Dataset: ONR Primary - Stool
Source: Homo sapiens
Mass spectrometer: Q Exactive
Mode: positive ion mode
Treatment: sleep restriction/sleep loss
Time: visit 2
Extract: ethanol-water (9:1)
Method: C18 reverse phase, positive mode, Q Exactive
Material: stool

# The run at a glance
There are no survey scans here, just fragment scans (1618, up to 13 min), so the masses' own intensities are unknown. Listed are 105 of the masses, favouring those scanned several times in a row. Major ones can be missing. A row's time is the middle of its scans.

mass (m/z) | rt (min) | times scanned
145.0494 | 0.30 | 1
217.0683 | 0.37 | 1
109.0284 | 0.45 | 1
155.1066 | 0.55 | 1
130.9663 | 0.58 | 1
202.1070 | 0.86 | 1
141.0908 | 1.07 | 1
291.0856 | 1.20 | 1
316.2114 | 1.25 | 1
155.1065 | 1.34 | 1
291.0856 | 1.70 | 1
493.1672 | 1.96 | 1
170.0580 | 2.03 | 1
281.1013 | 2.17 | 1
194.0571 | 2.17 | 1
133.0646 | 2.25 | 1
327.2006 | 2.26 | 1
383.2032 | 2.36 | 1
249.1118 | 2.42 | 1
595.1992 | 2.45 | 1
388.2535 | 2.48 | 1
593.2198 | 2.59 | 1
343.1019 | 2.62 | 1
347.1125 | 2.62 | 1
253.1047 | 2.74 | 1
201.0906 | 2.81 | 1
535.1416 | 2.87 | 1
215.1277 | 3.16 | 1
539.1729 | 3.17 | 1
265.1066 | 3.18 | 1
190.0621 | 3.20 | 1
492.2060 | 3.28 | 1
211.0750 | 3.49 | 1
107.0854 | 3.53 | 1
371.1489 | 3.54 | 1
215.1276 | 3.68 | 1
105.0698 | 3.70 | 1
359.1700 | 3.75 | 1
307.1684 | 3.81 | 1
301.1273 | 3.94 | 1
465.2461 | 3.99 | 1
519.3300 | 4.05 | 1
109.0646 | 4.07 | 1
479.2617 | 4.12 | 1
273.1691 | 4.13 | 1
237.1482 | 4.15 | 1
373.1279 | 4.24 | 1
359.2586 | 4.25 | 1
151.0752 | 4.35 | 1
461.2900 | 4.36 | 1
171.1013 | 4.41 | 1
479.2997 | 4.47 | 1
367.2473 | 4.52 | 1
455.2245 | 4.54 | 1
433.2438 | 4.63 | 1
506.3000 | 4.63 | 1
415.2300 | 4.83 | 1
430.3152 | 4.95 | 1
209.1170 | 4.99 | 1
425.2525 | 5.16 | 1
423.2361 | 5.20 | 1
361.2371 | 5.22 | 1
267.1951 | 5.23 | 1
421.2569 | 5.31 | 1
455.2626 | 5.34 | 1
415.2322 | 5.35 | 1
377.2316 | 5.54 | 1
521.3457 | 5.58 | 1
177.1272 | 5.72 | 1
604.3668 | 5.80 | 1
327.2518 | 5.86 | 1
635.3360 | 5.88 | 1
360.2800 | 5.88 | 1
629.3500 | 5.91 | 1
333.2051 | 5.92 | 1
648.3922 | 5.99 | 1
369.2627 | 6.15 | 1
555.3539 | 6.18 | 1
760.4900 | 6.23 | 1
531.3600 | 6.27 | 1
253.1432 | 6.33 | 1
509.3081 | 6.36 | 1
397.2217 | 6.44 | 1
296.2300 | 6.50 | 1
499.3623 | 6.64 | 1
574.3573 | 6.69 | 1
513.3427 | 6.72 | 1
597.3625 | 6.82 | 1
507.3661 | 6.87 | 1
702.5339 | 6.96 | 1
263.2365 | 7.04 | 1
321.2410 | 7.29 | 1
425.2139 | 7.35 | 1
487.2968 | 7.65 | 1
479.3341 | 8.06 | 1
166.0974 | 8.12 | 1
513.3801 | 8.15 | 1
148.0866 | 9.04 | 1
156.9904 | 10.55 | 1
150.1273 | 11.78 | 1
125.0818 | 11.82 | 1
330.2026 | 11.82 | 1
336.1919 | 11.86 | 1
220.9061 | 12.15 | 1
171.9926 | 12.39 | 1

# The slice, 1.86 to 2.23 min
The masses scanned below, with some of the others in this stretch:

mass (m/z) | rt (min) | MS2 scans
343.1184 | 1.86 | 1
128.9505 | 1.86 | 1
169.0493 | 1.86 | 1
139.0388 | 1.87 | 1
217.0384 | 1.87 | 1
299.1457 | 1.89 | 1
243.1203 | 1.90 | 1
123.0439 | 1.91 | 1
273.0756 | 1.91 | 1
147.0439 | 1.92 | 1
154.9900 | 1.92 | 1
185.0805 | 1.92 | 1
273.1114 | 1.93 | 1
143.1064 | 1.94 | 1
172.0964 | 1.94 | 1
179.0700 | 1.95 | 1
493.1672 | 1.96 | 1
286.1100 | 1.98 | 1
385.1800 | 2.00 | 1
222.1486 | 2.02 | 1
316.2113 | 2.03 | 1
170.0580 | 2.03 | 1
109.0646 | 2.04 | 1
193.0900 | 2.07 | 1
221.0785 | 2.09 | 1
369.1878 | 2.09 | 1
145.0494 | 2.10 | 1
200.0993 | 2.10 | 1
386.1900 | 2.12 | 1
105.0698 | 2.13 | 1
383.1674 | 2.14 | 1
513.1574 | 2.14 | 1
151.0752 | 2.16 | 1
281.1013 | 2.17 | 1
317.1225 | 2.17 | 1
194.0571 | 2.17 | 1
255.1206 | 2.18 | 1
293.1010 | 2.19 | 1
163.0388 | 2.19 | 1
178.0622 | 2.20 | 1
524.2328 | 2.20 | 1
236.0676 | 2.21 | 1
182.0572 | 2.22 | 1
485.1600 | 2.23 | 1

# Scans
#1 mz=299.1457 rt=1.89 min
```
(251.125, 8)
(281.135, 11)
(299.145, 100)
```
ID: C13H24NaO6+; most likely C13H24O6 as [M+Na]+. No structure assigned.
Peak formulas, by exact mass: 299.145 C13H24NaO6+ precursor | 281.135 C13H22NaO5+ (H2O lost) | 251.125 C12H20NaO4+ (CH4O2 lost)

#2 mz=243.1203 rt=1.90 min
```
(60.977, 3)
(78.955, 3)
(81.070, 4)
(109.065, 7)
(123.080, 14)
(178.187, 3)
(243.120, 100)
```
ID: Low-mass fragments fit 81.070 C6H9+.

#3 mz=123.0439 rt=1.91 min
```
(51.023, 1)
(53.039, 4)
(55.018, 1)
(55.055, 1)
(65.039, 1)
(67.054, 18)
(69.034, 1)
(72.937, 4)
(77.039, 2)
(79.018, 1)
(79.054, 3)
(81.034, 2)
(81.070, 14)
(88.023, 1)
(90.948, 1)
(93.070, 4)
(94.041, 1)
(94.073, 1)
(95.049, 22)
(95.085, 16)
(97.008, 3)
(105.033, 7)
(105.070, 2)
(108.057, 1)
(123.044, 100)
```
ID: C7H7O2+; most likely C7H6O2 as [M+H]+. No structure assigned.
Peak formulas, by exact mass: 123.044 C7H7O2+ precursor | 105.033 C7H5O+ (H2O lost) | 95.049 C6H7O+ (CO lost) | 81.034 C5H5O+ (C2H2O lost) | 79.054 C6H7+ (CO2 lost) | 77.039 C6H5+ (CH2O2 lost) | 67.054 C5H7+ (C2O2 lost) | 65.039 C5H5+ (C2H2O2 lost) | 55.018 C3H3O+ (C4H4O lost) | 53.039 C4H5+ (C3H2O2 lost)

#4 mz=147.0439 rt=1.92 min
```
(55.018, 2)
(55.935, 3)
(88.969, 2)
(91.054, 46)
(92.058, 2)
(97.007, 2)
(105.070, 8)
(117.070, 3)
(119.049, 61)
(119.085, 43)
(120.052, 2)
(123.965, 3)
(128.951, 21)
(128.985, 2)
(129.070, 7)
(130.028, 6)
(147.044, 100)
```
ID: Ion formula C9H7O2+; adduct and structure open. May be an in-source fragment.
Peak formulas, by exact mass: 147.044 C9H7O2+ precursor | 119.049 C8H7O+ (CO lost) | 91.054 C7H7+ (C2O2 lost)

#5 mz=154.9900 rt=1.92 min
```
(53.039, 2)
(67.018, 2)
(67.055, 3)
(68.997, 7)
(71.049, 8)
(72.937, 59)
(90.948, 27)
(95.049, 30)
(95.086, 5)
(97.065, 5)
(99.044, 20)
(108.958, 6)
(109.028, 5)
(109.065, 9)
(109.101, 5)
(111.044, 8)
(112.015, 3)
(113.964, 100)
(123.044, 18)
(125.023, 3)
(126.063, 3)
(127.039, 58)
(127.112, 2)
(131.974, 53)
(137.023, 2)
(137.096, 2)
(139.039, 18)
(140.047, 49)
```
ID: Reads as iron adduct ion (FeC4H7N2O+).

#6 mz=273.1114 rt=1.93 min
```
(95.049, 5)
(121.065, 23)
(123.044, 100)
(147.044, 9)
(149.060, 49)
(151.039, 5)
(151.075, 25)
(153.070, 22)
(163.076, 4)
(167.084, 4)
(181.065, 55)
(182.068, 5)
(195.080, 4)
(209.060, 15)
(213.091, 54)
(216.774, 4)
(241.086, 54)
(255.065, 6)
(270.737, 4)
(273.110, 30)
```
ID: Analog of Rhapontigenin (COc1ccc(C=Cc2cc(O)cc(O)c2)cc1O); mass difference +14.0157, +CH2. That gives C16H16O4 ([M+H]+). The formula is firmer than the structure.
Peak formulas, by exact mass: 273.110 C16H17O4+ precursor | 241.086 C15H13O3+ (CH4O lost) | 213.091 C14H13O2+ (C2H4O2 lost) | 209.060 C14H9O2+ | 195.080 C14H11O+ (C2H6O3 lost) | 181.065 C13H9O+ (C3H8O3 lost) | 153.070 C12H9+ | 151.075 C9H11O2+ | 149.060 C9H9O2+ | 147.044 C9H7O2+ | 123.044 C7H7O2+ | 121.065 C8H9O+ | 95.049 C6H7O+

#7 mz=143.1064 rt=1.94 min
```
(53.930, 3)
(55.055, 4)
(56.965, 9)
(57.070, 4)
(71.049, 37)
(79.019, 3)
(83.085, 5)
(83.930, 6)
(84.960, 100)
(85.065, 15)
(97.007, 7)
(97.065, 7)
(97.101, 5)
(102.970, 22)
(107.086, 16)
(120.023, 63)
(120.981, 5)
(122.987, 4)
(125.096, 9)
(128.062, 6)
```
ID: Ion formula C8H15O2+; adduct and structure open. Some main peaks are unassigned, so the spectrum may be mixed.

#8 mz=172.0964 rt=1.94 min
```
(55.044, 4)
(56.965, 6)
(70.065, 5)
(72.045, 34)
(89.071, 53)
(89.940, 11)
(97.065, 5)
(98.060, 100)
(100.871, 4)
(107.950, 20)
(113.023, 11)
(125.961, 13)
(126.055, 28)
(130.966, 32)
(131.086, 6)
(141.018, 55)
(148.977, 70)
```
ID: C8H14NO3+; most likely C8H13NO3 as [M+H]+. No structure assigned. Some main peaks are unassigned, so the spectrum may be mixed.

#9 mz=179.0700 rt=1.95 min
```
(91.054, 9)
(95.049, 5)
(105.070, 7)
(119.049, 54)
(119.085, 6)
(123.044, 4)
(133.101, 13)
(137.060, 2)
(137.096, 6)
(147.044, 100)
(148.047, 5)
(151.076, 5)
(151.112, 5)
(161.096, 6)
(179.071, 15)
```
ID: [M+H]+ of C10H10O3; a weak lead is Methyl 4-hydroxycinnamate, COC(=O)C=Cc1ccc(O)cc1 or something close to it.
Peak formulas, by exact mass: 179.071 C10H11O3+ precursor | 151.076 C9H11O2+ (CO lost) | 147.044 C9H7O2+ (CH4O lost) | 123.044 C7H7O2+ (C3H4O lost) | 119.049 C8H7O+ (C2H4O2 lost) | 105.070 C8H9+ (C2H2O3 lost) | 95.049 C6H7O+ (C4H4O2 lost) | 91.054 C7H7+ (C3H4O3 lost)
Possible structures for C10H10O3 [M+H]+ (probability): 0.39 Methyl 4-hydroxycinnamate, COC(=O)C=Cc1ccc(O)cc1 | 0.07 Coniferyl aldehyde, COc1cc(C=CC=O)ccc1O | 0.54 something else

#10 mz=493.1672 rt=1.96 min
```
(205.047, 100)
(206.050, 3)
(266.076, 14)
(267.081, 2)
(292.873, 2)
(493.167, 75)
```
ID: C22H30NaO11+; most likely C22H30O11 as [M+Na]+. No structure assigned.
Peak formulas, by exact mass: 493.167 C22H30NaO11+ precursor | 266.076 C11H15NaO6+• | 205.047 C9H10NaO4+
Possible structures for C22H30O11 [M+Na]+ (probability): 0.18 COc1cc(C(O)C(CO)Oc2c(OC)cc(C(O)C(O)CO)cc2OC)cc(OC)c1O (in silico) | 0.82 something else

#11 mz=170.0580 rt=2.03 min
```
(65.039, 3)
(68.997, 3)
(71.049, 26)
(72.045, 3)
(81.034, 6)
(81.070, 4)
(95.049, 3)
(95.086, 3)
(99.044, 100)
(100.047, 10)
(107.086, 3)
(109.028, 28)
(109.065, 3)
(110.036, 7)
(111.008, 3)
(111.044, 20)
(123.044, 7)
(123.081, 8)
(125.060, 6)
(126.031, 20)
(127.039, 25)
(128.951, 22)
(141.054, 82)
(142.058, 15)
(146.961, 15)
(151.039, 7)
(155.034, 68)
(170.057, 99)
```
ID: Low-mass fragments fit 155.034 C7H7O4+, 141.054 C7H9O3+, 127.039 C6H7O3+, 125.060 C7H9O2+, 123.044 C7H7O2+, 111.044 C6H7O2+, 109.028 C6H5O2+, 99.044 C5H7O2+, 81.034 C5H5O+, 71.049 C4H7O+.

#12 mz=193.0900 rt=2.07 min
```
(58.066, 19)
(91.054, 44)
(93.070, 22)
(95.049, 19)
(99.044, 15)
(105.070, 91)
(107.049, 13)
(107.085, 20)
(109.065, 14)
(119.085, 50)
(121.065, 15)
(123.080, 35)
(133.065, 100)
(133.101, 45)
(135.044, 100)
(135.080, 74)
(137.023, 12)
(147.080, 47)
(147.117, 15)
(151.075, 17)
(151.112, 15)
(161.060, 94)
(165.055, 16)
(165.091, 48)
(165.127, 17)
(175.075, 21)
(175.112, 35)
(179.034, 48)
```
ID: Low-mass fragments fit 147.117 C11H15+, 119.085 C9H11+.

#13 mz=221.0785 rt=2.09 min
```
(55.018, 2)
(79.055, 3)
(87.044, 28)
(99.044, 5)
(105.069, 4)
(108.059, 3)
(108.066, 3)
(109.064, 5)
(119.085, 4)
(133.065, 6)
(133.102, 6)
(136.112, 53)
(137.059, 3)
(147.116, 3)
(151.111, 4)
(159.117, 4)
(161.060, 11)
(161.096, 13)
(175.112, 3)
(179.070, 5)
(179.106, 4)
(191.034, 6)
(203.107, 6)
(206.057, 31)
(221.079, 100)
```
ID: Ion formula probably C10H14NaO4+. This ion alone may not settle the call.

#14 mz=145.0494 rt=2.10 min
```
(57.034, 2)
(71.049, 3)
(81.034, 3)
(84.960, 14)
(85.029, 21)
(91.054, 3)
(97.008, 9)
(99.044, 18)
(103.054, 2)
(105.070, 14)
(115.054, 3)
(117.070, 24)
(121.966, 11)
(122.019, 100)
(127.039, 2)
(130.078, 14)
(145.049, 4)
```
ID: Ion formula C6H9O4+; adduct and structure open. Some main peaks are unassigned, so the spectrum may be mixed.

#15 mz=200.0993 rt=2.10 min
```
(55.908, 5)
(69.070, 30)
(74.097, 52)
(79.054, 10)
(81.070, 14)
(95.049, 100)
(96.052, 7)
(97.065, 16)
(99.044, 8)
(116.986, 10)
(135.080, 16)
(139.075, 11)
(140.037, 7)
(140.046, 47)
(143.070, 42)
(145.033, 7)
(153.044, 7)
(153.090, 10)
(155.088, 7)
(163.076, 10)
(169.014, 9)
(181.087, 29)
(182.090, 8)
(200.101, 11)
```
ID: Ion formula probably C10H15O4+. What was isolated is the M+1 isotope of that ion.

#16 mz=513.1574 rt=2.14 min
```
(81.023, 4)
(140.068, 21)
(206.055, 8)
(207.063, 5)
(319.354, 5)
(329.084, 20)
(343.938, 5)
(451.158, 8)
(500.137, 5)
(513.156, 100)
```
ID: Ion formula probably C21H30NaO13+. This scan alone may not settle the call.
Peak formulas, by exact mass: 513.156 C21H30NaO13+ precursor | 451.158 C20H28NaO10+ (CH2O3 lost) | 329.084 C12H18NaO9+ | 207.063 C9H12NaO4+ | 206.055 C9H11NaO4+•

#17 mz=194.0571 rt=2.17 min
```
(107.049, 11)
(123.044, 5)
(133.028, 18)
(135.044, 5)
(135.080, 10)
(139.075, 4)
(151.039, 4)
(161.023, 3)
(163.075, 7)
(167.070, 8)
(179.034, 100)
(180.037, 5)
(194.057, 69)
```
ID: Reads as calcium adduct ion (CaC4H14N2O4+).

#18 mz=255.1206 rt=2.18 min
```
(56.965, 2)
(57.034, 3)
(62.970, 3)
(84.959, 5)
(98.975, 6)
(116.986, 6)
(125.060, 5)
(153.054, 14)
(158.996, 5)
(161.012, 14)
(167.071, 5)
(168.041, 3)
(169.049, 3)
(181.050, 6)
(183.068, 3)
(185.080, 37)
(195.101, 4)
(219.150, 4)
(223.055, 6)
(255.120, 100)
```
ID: Neutral losses: C2H4O2 to 195.101. Low-mass fragments fit 168.041 C6H6N3O3+.

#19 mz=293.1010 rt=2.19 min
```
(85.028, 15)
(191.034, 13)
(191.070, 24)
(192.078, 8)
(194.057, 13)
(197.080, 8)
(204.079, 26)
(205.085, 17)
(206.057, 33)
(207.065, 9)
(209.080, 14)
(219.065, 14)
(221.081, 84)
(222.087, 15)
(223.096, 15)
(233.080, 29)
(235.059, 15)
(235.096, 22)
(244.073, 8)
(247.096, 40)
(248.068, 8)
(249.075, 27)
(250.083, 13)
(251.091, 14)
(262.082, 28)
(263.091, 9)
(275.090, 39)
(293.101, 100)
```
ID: Best formula C15H16O6 as [M+H]+; not identified further.
Peak formulas, by exact mass: 293.101 C15H17O6+ precursor | 275.090 C15H15O5+ (H2O lost) | 263.091 C14H15O5+ (CH2O lost) | 251.091 C13H15O5+ (C2H2O lost) | 250.083 C13H14O5+• | 249.075 C13H13O5+ (C2H4O lost) | 247.096 C14H15O4+ (CH2O2 lost) | 235.096 C13H15O4+ (C2H2O2 lost) | 235.059 C12H11O5+ (C3H6O lost) | 233.080 C13H13O4+ (C2H4O2 lost) | 223.096 C12H15O4+ (C3H2O2 lost) | 221.081 C12H13O4+ (C3H4O2 lost) | 219.065 C12H11O4+ (C3H6O2 lost) | 209.080 C11H13O4+ (C4H4O2 lost) | 207.065 C11H11O4+ (C4H6O2 lost) | 206.057 C11H10O4+• | 205.085 C12H13O3+ (C3H4O3 lost) | 204.079 C12H12O3+• | 197.080 C10H13O4+ (C5H4O2 lost) | 194.057 C10H10O4+• | 191.070 C11H11O3+ | 191.034 C10H7O4+ | 85.028 C4H5O2+

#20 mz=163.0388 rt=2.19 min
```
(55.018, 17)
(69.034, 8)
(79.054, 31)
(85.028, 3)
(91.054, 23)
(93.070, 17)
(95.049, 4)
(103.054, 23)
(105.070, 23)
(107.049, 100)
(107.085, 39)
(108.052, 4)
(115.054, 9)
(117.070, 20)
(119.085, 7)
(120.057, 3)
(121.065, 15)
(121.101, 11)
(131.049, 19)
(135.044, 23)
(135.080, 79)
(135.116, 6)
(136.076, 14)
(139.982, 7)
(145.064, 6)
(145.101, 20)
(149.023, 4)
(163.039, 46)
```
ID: Ion formula C9H7O3+; adduct and structure open.

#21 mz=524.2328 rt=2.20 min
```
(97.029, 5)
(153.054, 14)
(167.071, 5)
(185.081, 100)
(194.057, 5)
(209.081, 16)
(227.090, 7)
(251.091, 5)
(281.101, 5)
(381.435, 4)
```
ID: C22H38NO13+; most likely C22H34O13 as [M+NH4]+. No structure assigned.
Peak formulas, by exact mass: 281.101 C14H17O6+ | 251.091 C13H15O5+ | 227.090 C11H15O5+ | 209.081 C11H13O4+ | 185.081 C9H13O4+ | 153.054 C8H9O3+ | 97.029 C5H5O2+

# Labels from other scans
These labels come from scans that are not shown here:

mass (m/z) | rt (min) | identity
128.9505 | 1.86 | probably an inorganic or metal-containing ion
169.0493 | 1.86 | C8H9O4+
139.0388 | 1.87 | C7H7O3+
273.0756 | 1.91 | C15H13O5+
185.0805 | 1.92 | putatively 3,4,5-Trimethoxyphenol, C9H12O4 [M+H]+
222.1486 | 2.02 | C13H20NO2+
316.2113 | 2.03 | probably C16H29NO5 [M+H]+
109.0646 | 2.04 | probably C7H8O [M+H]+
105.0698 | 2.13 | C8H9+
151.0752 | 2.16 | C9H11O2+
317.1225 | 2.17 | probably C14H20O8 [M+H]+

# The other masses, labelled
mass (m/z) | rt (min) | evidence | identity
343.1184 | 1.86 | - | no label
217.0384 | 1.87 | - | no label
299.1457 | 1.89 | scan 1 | probably C13H24O6 [M+Na]+
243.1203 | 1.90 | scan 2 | no label
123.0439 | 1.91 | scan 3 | probably C7H6O2 [M+H]+
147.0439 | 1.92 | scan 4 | C9H7O2+
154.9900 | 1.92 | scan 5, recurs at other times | probably an iron adduct ion (perhaps background, or a peak's tail)
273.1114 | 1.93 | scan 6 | probably C16H16O4 [M+H]+
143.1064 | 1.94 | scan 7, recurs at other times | probably C8H15O2+ (the spectrum may be mixed) (perhaps background, or a peak's tail)
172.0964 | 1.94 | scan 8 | probably C8H13NO3 [M+H]+ (the spectrum may be mixed)
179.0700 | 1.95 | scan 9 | tentatively Methyl 4-hydroxycinnamate or an isomer, C10H10O3 [M+H]+
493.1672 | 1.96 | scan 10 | probably C22H30O11 [M+Na]+
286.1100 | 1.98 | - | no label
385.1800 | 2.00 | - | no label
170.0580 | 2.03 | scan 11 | no label
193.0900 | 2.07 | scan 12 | no label
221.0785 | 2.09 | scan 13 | tentatively C10H14NaO4+
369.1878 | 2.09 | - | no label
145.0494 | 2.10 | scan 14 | probably C6H9O4+ (the spectrum may be mixed)
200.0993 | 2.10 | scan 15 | perhaps an isotope peak of C10H15O4+
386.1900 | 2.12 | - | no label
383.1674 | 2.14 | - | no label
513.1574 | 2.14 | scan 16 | tentatively C21H30NaO13+
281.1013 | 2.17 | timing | probably [M+H-2H2O]+ of the molecule that gives 317.1225 (C14H20O8)
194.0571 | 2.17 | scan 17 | probably a calcium adduct ion
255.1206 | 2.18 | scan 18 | no label
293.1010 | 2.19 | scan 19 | probably C15H16O6 [M+H]+
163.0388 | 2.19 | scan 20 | probably C9H7O3+
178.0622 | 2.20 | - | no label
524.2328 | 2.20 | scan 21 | probably C22H34O13 [M+NH4]+
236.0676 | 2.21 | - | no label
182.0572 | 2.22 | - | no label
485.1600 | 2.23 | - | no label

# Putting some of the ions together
- At 2.17 min, 2 masses probably come from one molecule, C14H20O8: 317.1225 [M+H]+ and 281.1013 [M+H-2H2O]+.